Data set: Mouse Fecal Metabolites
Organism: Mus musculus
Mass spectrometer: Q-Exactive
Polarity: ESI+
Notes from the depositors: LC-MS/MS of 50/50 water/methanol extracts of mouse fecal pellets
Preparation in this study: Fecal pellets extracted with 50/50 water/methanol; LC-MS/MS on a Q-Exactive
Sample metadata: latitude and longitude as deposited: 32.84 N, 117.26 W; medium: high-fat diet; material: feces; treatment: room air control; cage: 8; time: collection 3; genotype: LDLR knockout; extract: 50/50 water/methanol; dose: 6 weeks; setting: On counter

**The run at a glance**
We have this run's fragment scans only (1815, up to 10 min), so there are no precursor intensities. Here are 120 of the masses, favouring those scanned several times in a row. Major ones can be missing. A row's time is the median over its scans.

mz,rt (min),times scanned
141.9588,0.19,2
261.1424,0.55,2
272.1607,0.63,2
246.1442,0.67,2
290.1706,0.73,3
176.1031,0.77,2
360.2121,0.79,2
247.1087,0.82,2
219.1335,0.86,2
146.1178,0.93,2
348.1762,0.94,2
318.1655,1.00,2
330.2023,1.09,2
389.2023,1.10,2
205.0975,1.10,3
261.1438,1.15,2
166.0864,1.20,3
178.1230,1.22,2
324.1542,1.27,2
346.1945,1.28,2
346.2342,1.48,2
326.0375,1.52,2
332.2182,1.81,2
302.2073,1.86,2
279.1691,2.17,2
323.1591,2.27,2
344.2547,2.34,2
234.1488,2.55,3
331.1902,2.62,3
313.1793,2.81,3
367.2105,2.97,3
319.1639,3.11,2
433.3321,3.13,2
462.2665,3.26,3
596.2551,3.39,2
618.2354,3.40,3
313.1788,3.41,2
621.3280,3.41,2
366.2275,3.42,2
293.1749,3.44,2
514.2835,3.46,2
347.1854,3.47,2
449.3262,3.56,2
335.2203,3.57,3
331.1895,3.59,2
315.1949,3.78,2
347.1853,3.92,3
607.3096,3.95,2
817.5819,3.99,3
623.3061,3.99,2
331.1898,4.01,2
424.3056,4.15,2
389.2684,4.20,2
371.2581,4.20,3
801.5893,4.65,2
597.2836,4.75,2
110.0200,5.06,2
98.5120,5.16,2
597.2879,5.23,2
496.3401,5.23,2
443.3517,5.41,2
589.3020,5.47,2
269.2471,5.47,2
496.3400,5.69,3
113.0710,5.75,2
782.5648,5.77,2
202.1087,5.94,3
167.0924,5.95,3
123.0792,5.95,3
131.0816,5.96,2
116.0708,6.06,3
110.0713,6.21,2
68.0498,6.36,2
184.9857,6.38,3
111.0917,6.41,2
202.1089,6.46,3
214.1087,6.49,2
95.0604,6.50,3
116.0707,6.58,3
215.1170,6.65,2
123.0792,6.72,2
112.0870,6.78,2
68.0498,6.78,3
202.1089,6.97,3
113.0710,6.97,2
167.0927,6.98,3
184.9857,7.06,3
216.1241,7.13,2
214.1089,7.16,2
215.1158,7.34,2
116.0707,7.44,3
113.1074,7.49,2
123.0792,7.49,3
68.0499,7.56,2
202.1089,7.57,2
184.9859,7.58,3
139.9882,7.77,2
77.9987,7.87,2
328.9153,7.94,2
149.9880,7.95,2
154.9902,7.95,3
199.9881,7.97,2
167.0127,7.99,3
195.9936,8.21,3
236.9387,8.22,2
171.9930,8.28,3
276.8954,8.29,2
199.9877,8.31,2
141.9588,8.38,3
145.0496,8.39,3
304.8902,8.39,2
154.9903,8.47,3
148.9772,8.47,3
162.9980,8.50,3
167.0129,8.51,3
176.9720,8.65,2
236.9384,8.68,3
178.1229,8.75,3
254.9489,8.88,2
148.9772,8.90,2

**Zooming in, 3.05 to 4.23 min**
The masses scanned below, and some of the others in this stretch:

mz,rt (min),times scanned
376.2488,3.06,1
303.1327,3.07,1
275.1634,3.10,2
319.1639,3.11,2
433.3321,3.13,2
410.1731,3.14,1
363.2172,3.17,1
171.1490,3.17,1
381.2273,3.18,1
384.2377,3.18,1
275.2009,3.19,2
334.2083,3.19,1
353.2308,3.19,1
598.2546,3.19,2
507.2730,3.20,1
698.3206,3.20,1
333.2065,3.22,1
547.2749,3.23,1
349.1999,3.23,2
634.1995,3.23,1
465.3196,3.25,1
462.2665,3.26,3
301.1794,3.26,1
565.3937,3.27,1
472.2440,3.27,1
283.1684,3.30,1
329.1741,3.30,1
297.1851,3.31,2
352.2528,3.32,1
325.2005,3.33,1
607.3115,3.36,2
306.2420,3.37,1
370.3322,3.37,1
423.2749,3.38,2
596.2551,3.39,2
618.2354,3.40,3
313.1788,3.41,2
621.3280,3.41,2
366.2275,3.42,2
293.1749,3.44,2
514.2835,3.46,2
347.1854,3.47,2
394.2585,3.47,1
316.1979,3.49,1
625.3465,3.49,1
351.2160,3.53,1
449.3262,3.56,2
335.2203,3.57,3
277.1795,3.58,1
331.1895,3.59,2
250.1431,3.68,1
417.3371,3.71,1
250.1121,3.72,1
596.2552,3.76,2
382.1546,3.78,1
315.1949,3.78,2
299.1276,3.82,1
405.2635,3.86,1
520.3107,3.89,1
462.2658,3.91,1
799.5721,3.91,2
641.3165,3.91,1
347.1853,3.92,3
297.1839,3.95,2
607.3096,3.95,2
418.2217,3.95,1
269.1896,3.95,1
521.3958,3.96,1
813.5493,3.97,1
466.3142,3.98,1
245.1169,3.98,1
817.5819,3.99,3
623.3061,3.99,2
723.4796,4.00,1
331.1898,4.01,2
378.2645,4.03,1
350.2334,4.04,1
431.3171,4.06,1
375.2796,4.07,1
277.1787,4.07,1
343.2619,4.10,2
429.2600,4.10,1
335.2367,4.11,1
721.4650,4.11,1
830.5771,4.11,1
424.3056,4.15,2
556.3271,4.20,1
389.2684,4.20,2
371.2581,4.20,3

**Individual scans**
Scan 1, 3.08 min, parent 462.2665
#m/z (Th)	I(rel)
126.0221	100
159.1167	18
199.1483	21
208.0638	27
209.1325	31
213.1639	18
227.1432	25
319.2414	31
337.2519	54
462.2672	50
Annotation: Best ion formula, uncertain: C26H40NO4S+. (p = 0.64).
Assigned peaks: m/z 126.0221 C2H8NO3S+; m/z 159.1167 C12H15+; m/z 199.1483 C15H19+; m/z 208.0638 C7H14NO4S+; m/z 209.1325 C16H17+; m/z 213.1639 C16H21+; m/z 227.1432 C16H19O+; m/z 319.2414 C24H31+; m/z 337.2519 C24H33O+ (loss of C2H7NO3S); m/z 462.2672 precursor

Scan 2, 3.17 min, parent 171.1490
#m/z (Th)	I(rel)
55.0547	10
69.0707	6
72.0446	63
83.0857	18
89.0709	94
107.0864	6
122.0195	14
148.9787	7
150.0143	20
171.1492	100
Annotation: Tentatively 3-Cyclohexyl-1,1-dimethylurea, CN(C)C(=O)NC1CCCCC1 (C9H18N2O, [M+H]+). (p = 0.62).
Candidates for C9H18N2O [M+H]+, with the chance of each: 3-Cyclohexyl-1,1-dimethylurea, CN(C)C(=O)NC1CCCCC1, p=62%; none of these, p=38%
Assigned peaks: m/z 55.0547 C4H7+ (loss of C5H12N2O); m/z 69.0707 C5H9+ (loss of C4H10N2O); m/z 72.0446 C3H6NO+ (loss of C6H13N); m/z 83.0857 C6H11+ (loss of C3H8N2O); m/z 89.0709 C3H9N2O+ (loss of C6H10); m/z 107.0864 C8H11+; m/z 171.1492 precursor

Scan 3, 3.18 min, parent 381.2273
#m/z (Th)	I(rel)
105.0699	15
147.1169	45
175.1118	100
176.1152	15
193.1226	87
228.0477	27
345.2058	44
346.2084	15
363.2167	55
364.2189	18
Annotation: C21H33O6+; most likely C21H32O6 as [M+H]+. No structure assigned. (p = 0.75).
Assigned peaks: m/z 105.0699 C8H9+; m/z 147.1169 C11H15+; m/z 175.1118 C12H15O+; m/z 193.1226 C12H17O2+ (loss of C9H16O4); m/z 345.2058 C21H29O4+ (loss of 2 H2O); m/z 363.2167 C21H31O5+ (loss of H2O)

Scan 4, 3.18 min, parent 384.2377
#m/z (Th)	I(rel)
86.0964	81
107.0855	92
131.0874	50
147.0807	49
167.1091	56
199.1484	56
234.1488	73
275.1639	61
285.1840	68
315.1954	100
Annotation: Ion formula C20H34NO6+; adduct and structure open. (p = 0.92).
Assigned peaks: m/z 107.0855 C8H11+; m/z 147.0807 C10H11O+; m/z 199.1484 C15H19+; m/z 234.1488 C14H20NO2+ (loss of C6H14O4); m/z 275.1639 C17H23O3+; m/z 285.1840 C19H25O2+

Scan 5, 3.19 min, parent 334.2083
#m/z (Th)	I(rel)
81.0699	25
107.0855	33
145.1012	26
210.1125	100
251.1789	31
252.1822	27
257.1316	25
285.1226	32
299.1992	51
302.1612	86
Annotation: Ion formula C20H29O4+; adduct and structure open. What was isolated is the M+1 isotope of that ion.

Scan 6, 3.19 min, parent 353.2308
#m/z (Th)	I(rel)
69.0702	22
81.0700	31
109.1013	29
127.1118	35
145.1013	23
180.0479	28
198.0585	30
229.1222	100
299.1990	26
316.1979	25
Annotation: Precursor loses 3 H2O to 299.1990. By mass alone: 145.1013 C11H13+, 109.1013 C8H13+, 81.0700 C6H9+, 69.0702 C5H9+. No formula scored well. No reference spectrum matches.

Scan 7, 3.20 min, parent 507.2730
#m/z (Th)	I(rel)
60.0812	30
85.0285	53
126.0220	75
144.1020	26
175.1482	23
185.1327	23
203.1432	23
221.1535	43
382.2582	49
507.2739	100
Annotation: C23H43N2O8S+; most likely C23H42N2O8S as [M+H]+. No structure assigned. (p = 0.78).
Candidates for C23H42N2O8S [M+H]+, with the chance of each: C[N+](C)(C)CC(CC(=O)[O-])OC(=O)CCCCCCCC=CCCCC(=O)NCCS(=O)(=O)O (in silico), p=11%; none of these, p=89%
Assigned peaks: m/z 60.0812 C3H10N+; m/z 85.0285 C4H5O2+; m/z 126.0220 C2H8NO3S+; m/z 144.1020 C7H14NO2+; m/z 175.1482 C13H19+; m/z 185.1327 C14H17+; m/z 203.1432 C14H19O+; m/z 221.1535 C14H21O2+; m/z 382.2582 C21H36NO5+ (loss of C2H7NO3S); m/z 507.2739 precursor

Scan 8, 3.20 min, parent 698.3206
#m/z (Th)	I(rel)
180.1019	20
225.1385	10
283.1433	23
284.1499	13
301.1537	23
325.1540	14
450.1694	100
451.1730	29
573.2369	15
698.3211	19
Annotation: C35H48N5O8S+; most likely C35H47N5O8S as [M+H]+. No structure assigned. (p = 0.85). Class: Tetrapyrroles and derivatives.
Assigned peaks: m/z 180.1019 C10H14NO2+; m/z 450.1694 C21H28N3O6S+; m/z 573.2369 C28H37N4O7S+ (loss of C7H11NO); m/z 698.3211 precursor

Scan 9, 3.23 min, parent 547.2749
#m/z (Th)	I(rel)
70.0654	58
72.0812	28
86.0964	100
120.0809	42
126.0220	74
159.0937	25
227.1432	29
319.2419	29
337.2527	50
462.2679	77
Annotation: By mass alone: 120.0809 C8H10N+, 86.0964 C5H12N+, 72.0812 C4H10N+, 70.0654 C4H8N+. No formula scored well. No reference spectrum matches.

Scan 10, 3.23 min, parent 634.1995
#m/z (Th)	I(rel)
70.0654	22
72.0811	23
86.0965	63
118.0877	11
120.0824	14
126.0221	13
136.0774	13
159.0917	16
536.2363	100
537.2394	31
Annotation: By mass alone: 159.0917 C10H11N2+, 86.0965 C5H12N+, 72.0811 C4H10N+, 70.0654 C4H8N+. No formula scored well. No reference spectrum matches.

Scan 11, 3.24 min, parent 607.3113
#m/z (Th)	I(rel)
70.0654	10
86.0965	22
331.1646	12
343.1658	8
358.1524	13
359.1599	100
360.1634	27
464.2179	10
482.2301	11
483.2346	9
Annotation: C33H43N4O7+; most likely C33H42N4O7 as [M+H]+. No structure assigned. (p = 0.77). Class: Tetrapyrroles and derivatives.
Assigned peaks: m/z 70.0654 C4H8N+; m/z 86.0965 C5H12N+; m/z 331.1646 C18H23N2O4+; m/z 343.1658 C19H23N2O4+; m/z 358.1524 C19H22N2O5+•; m/z 359.1599 C19H23N2O5+; m/z 464.2179 C26H30N3O5+ (loss of C7H13NO2); m/z 483.2346 C28H35O7+ (loss of C5H8N4)

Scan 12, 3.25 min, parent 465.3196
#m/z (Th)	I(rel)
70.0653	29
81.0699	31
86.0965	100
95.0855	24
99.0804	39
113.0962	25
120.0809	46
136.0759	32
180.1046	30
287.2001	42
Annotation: By mass alone: 120.0809 C8H10N+, 95.0855 C7H11+, 86.0965 C5H12N+, 81.0699 C6H9+, 70.0653 C4H8N+. No formula scored well. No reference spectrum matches.

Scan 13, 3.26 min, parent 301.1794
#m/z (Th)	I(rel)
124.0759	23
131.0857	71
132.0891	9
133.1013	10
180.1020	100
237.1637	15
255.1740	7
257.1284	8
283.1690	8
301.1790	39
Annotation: Ion formula C19H25O3+; adduct and structure open.

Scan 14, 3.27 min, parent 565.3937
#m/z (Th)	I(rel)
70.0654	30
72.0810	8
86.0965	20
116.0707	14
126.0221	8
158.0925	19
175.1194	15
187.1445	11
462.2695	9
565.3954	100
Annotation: Likely Arg-CA, CC(CCC(=O)NC(CCCNC(=N)N)C(=O)O)C1CCC2C3C(O)CC4CC(O)CCC4(C)C3CC(O)C12C or a close isomer (C30H52N4O6, [M+H]+). (p = 0.84). Class: Steroids and steroid derivatives. This scan alone may not settle the call.
Assigned peaks: m/z 70.0654 C4H8N+; m/z 72.0810 C4H10N+; m/z 86.0965 C5H12N+; m/z 116.0707 C5H10NO2+; m/z 158.0925 C6H12N3O2+; m/z 175.1194 C6H15N4O2+; m/z 187.1445 C9H19N2O2+; m/z 462.2695 C25H38N2O6+•; m/z 565.3954 precursor

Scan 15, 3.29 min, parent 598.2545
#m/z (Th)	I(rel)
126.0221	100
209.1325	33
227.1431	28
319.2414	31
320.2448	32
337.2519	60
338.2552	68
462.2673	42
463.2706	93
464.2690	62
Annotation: Best ion formula, uncertain: C26H46NO10S2+. What was isolated is the M+2 isotope of that ion. (p = 0.50)

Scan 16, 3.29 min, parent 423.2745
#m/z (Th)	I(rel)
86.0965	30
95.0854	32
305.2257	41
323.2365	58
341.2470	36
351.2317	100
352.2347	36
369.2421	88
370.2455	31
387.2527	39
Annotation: Precursor loses 2 H2O to 387.2527, 3 H2O to 369.2421. By mass alone: 95.0854 C7H11+, 86.0965 C5H12N+. Candidate ion formulas, none certain: C25H35N4O2+ 0.17. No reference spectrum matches.

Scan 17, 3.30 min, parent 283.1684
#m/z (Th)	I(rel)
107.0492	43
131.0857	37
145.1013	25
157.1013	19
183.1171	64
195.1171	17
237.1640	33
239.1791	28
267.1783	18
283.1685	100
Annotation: Best ion formula, uncertain: C19H23O2+. (p = 0.76).
Assigned peaks: m/z 107.0492 C7H7O+ (loss of C12H16O); m/z 131.0857 C10H11+ (loss of C9H12O2); m/z 145.1013 C11H13+ (loss of C8H10O2); m/z 157.1013 C12H13+ (loss of C7H10O2); m/z 183.1171 C14H15+ (loss of C5H8O2); m/z 195.1171 C15H15+ (loss of C4H8O2); m/z 237.1640 C18H21+ (loss of CH2O2); m/z 239.1791 C18H23+ (loss of CO2); m/z 283.1685 precursor

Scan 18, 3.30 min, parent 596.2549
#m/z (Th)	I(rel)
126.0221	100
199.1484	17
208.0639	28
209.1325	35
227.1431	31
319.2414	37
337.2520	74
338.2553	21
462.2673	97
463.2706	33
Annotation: Tentatively 3-Sulfocholyltaurine, CC(CCC(=O)NCCS(=O)(=O)O)C1CCC2C3C(O)CC4CC(OS(=O)(=O)O)CCC4(C)C3CC(O)C12C or a related isomer (C26H45NO10S2, [M+H]+). (p = 0.52). Class: Steroids and steroid derivatives.
Candidates for C26H45NO10S2 [M+H]+, with the chance of each: 3-Sulfocholyltaurine, CC(CCC(=O)NCCS(=O)(=O)O)C1CCC2C3C(O)CC4CC(OS(=O)(=O)O)CCC4(C)C3CC(O)C12C, p=40%; CC(CCC(=O)NCCS(=O)(=O)O)C1CCC2C3C(OS(=O)(=O)O)CC4CC(O)CCC4(C)C3CC(O)C12C, p=13%; CC(CCC(=O)NCCS(=O)(=O)O)C1CCC2C3C(OS(=O)(=O)O)C(O)C4CC(O)CCC4(C)C3CCC12C, p=6%; none of these, p=41%
Assigned peaks: m/z 126.0221 C2H8NO3S+; m/z 199.1484 C15H19+; m/z 208.0639 C7H14NO4S+; m/z 209.1325 C16H17+; m/z 227.1431 C16H19O+; m/z 319.2414 C24H31+; m/z 337.2520 C24H33O+; m/z 462.2673 C22H40NO9+ (loss of C4H6OS2)

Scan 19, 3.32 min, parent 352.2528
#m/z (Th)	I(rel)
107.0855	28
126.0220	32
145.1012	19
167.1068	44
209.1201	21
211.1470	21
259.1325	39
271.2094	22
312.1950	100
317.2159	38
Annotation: Precursor loses H2O + NH3 to 317.2159. By mass alone: 145.1012 C11H13+, 107.0855 C8H11+. No formula scored well. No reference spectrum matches.

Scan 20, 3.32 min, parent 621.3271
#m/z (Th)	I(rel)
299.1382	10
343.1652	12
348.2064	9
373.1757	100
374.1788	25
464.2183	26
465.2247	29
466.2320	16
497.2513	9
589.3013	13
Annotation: Best ion formula, uncertain: C34H45N4O7+. (p = 0.74).
Assigned peaks: m/z 299.1382 C17H19N2O3+; m/z 343.1652 C19H23N2O4+; m/z 348.2064 C22H26N3O+; m/z 373.1757 C20H25N2O5+; m/z 464.2183 C26H30N3O5+ (loss of C8H15NO2); m/z 465.2247 C28H33O6+ (loss of C6H12N4O); m/z 466.2320 C26H32N3O5+ (loss of C8H13NO2); m/z 497.2513 C29H37O7+ (loss of C5H8N4); m/z 589.3013 C33H41N4O6+ (loss of CH4O)

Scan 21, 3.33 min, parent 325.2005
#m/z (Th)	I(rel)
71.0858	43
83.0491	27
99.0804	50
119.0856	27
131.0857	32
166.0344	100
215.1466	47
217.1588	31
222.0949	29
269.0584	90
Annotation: By mass alone: 131.0857 C10H11+, 119.0856 C9H11+, 71.0858 C5H11+. No formula scored well. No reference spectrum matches.

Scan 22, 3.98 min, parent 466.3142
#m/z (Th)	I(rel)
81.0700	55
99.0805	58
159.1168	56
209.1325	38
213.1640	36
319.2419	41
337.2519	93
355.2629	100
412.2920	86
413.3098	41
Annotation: Likely glycocholic acid, CC(CCC(=O)NCC(=O)O)C1CCC2C3C(O)CC4CC(O)CCC4(C)C3CC(O)C12C or a close isomer (C26H43NO6, [M+H]+). This scan alone may not settle the call. (p = 0.72).
Assigned peaks: m/z 81.0700 C6H9+; m/z 99.0805 C6H11O+; m/z 159.1168 C12H15+; m/z 209.1325 C16H17+; m/z 213.1640 C16H21+; m/z 319.2419 C24H31+; m/z 337.2519 C24H33O+; m/z 355.2629 C24H35O2+

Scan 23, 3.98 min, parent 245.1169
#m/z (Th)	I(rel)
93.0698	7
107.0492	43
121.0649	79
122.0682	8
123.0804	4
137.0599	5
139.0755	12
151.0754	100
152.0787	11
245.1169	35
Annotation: Likely Batatasin IV, COc1cc(O)cc(CCc2ccccc2O)c1 or a close isomer (C15H16O3, [M+H]+). (p = 0.85). Class: Stilbenes.
Candidates for C15H16O3 [M+H]+, with the chance of each: Batatasin IV, COc1cc(O)cc(CCc2ccccc2O)c1, p=42%; COc1cc(O)cc(CCc2ccc(O)cc2)c1, p=23%; batatasin III, COc1cc(O)cc(CCc2cccc(O)c2)c1, p=9%; none of these, p=26%
Assigned peaks: m/z 93.0698 C7H9+ (loss of C8H8O3); m/z 107.0492 C7H7O+ (loss of C8H10O2); m/z 121.0649 C8H9O+ (loss of C7H8O2); m/z 137.0599 C8H9O2+ (loss of C7H8O); m/z 139.0755 C8H11O2+ (loss of C7H6O); m/z 151.0754 C9H11O2+ (loss of C6H6O); m/z 245.1169 precursor

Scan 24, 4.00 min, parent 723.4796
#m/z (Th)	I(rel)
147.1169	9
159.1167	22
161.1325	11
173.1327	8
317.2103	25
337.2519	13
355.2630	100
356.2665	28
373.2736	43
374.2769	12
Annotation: By mass alone: 173.1327 C13H17+, 161.1325 C12H17+, 159.1167 C12H15+, 147.1169 C11H15+. No formula scored well. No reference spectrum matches.

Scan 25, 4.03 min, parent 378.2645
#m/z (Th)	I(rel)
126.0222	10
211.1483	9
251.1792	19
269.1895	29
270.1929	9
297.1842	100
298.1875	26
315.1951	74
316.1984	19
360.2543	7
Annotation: C22H36NO4+; most likely C22H32O4 as [M+NH4]+. No structure assigned. (p = 0.88). Class: Prenol lipids.
Assigned peaks: m/z 251.1792 C19H23+; m/z 269.1895 C19H25O+; m/z 297.1842 C20H25O2+; m/z 315.1951 C20H27O3+; m/z 360.2543 C22H34NO3+ (loss of H2O)

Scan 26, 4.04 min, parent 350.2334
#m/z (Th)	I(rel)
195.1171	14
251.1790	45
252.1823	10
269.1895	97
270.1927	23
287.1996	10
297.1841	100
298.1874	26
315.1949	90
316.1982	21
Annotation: Tentatively CC(C)(O)c1ccc2c(c1)C(O)CC1C(C)(C(=O)O)CCCC21C or a related isomer (C20H28O4, [M+NH4]+). (p = 0.63).
Candidates for C20H28O4 [M+NH4]+, with the chance of each: CC(C)(O)c1ccc2c(c1)C(O)CC1C(C)(C(=O)O)CCCC21C, p=27%; CC(CO)c1ccc2c(c1)C(O)CC1C(C)(C(=O)O)CCCC21C, p=12%; 1beta,7beta-Dihydroxydehydroabietic acid, CC(C)c1ccc2c(c1)C(O)CC1C(C)(C(=O)O)CCC(O)C21C, p=5%; CC(C)(O)c1ccc2c(c1)CCC1C(C)(C(=O)O)CCC(O)C21C, p=3%; CC(O)(CO)c1ccc2c(c1)CCC1C(C)(C(=O)O)CCCC21C, p=3%; none of these, p=50%
Assigned peaks: m/z 251.1790 C19H23+; m/z 269.1895 C19H25O+; m/z 287.1996 C19H27O2+ (loss of CH5NO2); m/z 297.1841 C20H25O2+ (loss of 2 H2O + NH3); m/z 315.1949 C20H27O3+ (loss of H2O + NH3)

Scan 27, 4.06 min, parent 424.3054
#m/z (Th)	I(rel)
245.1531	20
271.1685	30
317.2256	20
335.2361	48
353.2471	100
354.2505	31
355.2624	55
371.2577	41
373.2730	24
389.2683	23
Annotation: Tentatively 7-Ketodeoxycholic acid, CC(CCC(=O)O)C1CCC2C3C(=O)CC4CC(O)CCC4(C)C3CC(O)C12C (C24H38O5, [M+NH4]+). (p = 0.67).
Candidates for C24H38O5 [M+NH4]+, with the chance of each: 7-Ketodeoxycholic acid, CC(CCC(=O)O)C1CCC2C3C(=O)CC4CC(O)CCC4(C)C3CC(O)C12C, p=67%; none of these, p=33%
Assigned peaks: m/z 335.2361 C24H31O+; m/z 353.2471 C24H33O2+; m/z 371.2577 C24H35O3+ (loss of 2 H2O + NH3); m/z 389.2683 C24H37O4+ (loss of H2O + NH3)

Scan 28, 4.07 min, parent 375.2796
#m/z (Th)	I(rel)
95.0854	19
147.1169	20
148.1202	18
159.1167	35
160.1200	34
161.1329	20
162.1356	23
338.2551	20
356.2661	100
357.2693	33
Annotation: By mass alone: 161.1329 C12H17+, 159.1167 C12H15+, 147.1169 C11H15+, 95.0854 C7H11+. No formula scored well. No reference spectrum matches.

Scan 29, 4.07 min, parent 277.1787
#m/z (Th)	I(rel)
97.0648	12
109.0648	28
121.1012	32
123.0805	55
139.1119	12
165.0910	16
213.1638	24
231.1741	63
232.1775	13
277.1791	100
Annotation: Tentatively 13-Keto-8(14)-Podocarpen-18-oic acid, CC1(C(=O)O)CCCC2(C)C3CCC(=O)C=C3CCC12 (C17H24O3, [M+H]+). (p = 0.61).
Candidates for C17H24O3 [M+H]+, with the chance of each: 13-Keto-8(14)-Podocarpen-18-oic acid, CC1(C(=O)O)CCCC2(C)C3CCC(=O)C=C3CCC12, p=61%; none of these, p=39%
Assigned peaks: m/z 97.0648 C6H9O+ (loss of C11H16O2); m/z 109.0648 C7H9O+ (loss of C10H16O2); m/z 121.1012 C9H13+ (loss of C8H12O3); m/z 123.0805 C8H11O+ (loss of C9H14O2); m/z 139.1119 C9H15O+ (loss of C8H10O2); m/z 165.0910 C10H13O2+ (loss of C7H12O); m/z 213.1638 C16H21+ (loss of CH2O2 + H2O); m/z 231.1741 C16H23O+ (loss of CH2O2); m/z 277.1791 precursor

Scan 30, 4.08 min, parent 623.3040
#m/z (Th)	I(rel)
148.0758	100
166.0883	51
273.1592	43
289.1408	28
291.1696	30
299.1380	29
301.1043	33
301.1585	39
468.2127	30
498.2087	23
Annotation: C33H43N4O8+; most likely C33H42N4O8 as [M+H]+. No structure assigned. (p = 0.84). Class: Tetrapyrroles and derivatives.
Assigned peaks: m/z 148.0758 C9H10NO+; m/z 273.1592 C16H21N2O2+; m/z 289.1408 C12H21N2O6+; m/z 291.1696 C16H23N2O3+; m/z 299.1380 C17H19N2O3+; m/z 301.1043 C12H17N2O7+; m/z 301.1585 C22H21O+; m/z 468.2127 C25H30N3O6+ (loss of C8H13NO2); m/z 498.2087 C25H30N4O7+•

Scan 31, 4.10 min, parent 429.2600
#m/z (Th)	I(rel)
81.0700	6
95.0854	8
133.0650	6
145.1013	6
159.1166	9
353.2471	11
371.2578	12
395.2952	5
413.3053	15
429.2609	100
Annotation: Appears at about the same time as scan 27, and together they fit one molecule, C24H38O5, as [M+NH4]+ there and [M+Na]+ here. The ion is then C24H38NaO5+.
Candidates for C24H38O5 [M+Na]+, with the chance of each: 3alpha,6beta,7beta-Trihydroxy-5beta-chol-22-en-24-oic Acid, CC(C=CC(=O)O)C1CCC2C3C(O)C(O)C4CC(O)CCC4(C)C3CCC12C, p=9%; 7-Ketodeoxycholic acid, CC(CCC(=O)O)C1CCC2C3C(=O)CC4CC(O)CCC4(C)C3CC(O)C12C, p=9%; none of these, p=82%
Assigned peaks: m/z 81.0700 C6H9+; m/z 95.0854 C7H11+; m/z 133.0650 C9H9O+; m/z 145.1013 C11H13+; m/z 159.1166 C12H15+; m/z 429.2609 precursor

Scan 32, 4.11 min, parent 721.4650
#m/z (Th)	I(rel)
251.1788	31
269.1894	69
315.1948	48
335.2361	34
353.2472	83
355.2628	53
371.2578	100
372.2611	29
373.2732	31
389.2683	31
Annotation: Best ion formula, uncertain: C44H65O8+. Another ion of the same compound would help confirm this. (p = 0.58).
Assigned peaks: m/z 251.1788 C19H23+; m/z 269.1894 C19H25O+; m/z 315.1948 C20H27O3+; m/z 335.2361 C24H31O+; m/z 353.2472 C24H33O2+; m/z 355.2628 C24H35O2+; m/z 371.2578 C24H35O3+; m/z 373.2732 C24H37O3+; m/z 389.2683 C24H37O4+

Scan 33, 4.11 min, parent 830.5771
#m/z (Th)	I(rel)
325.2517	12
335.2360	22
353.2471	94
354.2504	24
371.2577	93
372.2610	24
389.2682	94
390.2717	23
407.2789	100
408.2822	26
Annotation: Appears at about the same time as scan 27, and together they fit one molecule, C24H38O5, as [M+NH4]+ there and [2M+NH4]+ here. Without that clue: Likely 3-Dehydrocholic acid, CC(CCC(=O)O)C1CCC2C3C(O)CC4CC(=O)CCC4(C)C3CC(O)C12C or a close isomer (C24H38O5, [2M+NH4]+). (p = 0.77). Class: Steroids and steroid derivatives. Another ion of the same compound would help confirm this.
Assigned peaks: m/z 325.2517 C23H33O+; m/z 335.2360 C24H31O+; m/z 353.2471 C24H33O2+; m/z 371.2577 C24H35O3+; m/z 389.2682 C24H37O4+; m/z 407.2789 C24H39O5+

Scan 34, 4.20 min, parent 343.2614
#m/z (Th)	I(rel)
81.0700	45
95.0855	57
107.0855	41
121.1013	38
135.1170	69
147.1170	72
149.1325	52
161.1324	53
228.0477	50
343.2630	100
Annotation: Best ion formula, uncertain: C23H35O2+. (p = 0.84).
Assigned peaks: m/z 81.0700 C6H9+; m/z 95.0855 C7H11+; m/z 107.0855 C8H11+; m/z 121.1013 C9H13+; m/z 135.1170 C10H15+; m/z 147.1170 C11H15+ (loss of C12H20O2); m/z 149.1325 C11H17+ (loss of C12H18O2); m/z 161.1324 C12H17+ (loss of C11H18O2); m/z 343.2630 precursor

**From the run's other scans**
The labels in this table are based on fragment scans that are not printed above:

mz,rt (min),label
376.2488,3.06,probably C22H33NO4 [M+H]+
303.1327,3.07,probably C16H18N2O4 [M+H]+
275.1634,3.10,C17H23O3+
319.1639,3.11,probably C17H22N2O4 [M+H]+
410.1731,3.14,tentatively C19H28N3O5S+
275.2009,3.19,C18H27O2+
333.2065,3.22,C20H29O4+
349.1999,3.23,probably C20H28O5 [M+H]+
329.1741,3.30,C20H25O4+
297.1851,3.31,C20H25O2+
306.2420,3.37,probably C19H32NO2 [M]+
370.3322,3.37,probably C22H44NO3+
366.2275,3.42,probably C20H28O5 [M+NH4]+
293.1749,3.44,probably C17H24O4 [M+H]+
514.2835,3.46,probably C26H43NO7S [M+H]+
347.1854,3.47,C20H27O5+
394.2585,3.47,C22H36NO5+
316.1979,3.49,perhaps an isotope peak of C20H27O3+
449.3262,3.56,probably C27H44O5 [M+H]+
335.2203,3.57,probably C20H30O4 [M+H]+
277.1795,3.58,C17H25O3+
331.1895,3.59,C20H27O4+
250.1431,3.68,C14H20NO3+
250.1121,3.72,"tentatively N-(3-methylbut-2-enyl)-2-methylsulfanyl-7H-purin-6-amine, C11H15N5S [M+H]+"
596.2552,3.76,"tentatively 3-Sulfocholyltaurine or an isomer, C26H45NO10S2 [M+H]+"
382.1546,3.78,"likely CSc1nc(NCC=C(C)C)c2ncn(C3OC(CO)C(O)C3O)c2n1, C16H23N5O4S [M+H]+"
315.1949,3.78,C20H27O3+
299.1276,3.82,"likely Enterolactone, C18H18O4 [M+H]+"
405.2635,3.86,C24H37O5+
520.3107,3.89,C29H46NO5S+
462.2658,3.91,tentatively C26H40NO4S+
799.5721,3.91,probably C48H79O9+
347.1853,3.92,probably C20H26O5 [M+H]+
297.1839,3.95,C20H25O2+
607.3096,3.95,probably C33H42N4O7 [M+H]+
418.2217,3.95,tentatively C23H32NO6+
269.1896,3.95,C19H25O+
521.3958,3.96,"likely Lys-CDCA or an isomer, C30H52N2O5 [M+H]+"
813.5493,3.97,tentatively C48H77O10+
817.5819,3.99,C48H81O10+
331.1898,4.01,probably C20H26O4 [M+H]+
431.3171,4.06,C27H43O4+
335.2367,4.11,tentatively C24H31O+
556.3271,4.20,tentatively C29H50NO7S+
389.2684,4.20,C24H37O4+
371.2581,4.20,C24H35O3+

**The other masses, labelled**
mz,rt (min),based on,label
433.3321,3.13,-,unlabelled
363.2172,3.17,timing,probably [M+H-H2O]+ of the molecule that gives 381.2273 (C21H32O6)
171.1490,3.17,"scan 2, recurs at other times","tentatively 3-Cyclohexyl-1,1-dimethylurea, C9H18N2O [M+H]+ (perhaps background, or a peak's tail)"
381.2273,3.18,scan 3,probably C21H32O6 [M+H]+
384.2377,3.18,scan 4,C20H34NO6+
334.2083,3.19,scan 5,perhaps an isotope peak of C20H29O4+
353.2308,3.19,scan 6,unlabelled
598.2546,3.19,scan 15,perhaps an isotope peak of C26H46NO10S2+
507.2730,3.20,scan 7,probably C23H42N2O8S [M+H]+
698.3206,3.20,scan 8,probably C35H47N5O8S [M+H]+
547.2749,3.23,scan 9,unlabelled
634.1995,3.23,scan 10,unlabelled
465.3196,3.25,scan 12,unlabelled
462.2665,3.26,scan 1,tentatively C26H40NO4S+
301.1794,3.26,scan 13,probably C19H25O3+
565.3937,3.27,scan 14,"likely Arg-CA or an isomer, C30H52N4O6 [M+H]+"
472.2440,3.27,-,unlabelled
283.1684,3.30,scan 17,tentatively C19H23O2+
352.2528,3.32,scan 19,unlabelled
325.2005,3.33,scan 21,unlabelled
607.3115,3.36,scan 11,probably C33H42N4O7 [M+H]+
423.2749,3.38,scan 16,unlabelled
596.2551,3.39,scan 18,"tentatively 3-Sulfocholyltaurine or an isomer, C26H45NO10S2 [M+H]+"
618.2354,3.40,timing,probably [M+Na]+ of the molecule that gives 596.2551 (tentatively 3-Sulfocholyltaurine or an isomer)
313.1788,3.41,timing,probably [M+H-2H2O]+ of the molecule that gives 366.2275 (C20H28O5)
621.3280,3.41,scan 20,tentatively C34H45N4O7+
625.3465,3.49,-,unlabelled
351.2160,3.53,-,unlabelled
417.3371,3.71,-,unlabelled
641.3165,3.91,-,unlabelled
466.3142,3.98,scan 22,"likely glycocholic acid or an isomer, C26H43NO6 [M+H]+"
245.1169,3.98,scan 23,"likely Batatasin IV or an isomer, C15H16O3 [M+H]+"
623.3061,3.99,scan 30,probably C33H42N4O8 [M+H]+
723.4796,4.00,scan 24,unlabelled
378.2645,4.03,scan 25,probably C22H32O4 [M+NH4]+
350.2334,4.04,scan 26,"tentatively CC(C)(O)c1ccc2c(c1)C(O)CC1C(C)(C(=O)O)CCCC21C or an isomer, C20H28O4 [M+NH4]+"
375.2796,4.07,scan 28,unlabelled
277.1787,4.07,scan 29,"tentatively 13-Keto-8(14)-Podocarpen-18-oic acid, C17H24O3 [M+H]+"
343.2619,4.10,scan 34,tentatively C23H35O2+
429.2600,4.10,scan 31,probably C24H38O5 [M+Na]+
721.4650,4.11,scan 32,tentatively C44H65O8+
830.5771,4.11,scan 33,"likely 3-Dehydrocholic acid or an isomer, C24H38O5 [2M+NH4]+"
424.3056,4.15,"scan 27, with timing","tentatively 7-Ketodeoxycholic acid, C24H38O5 [M+NH4]+, though it may just be [M+NH4]+ of the molecule that gives 830.5771 (likely 3-Dehydrocholic acid or an isomer)"

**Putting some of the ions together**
- At 3.18 min, 2 masses probably come from one molecule, C21H32O6: 381.2273 [M+H]+ and 363.2172 [M+H-H2O]+.
- At 3.39 min, 2 masses probably come from one molecule, tentatively 3-Sulfocholyltaurine or an isomer (C26H45NO10S2): 596.2551 [M+H]+ and 618.2354 [M+Na]+.
- At 3.42 min, 2 masses probably come from one molecule, C20H28O5: 366.2275 [M+NH4]+ and 313.1788 [M+H-2H2O]+.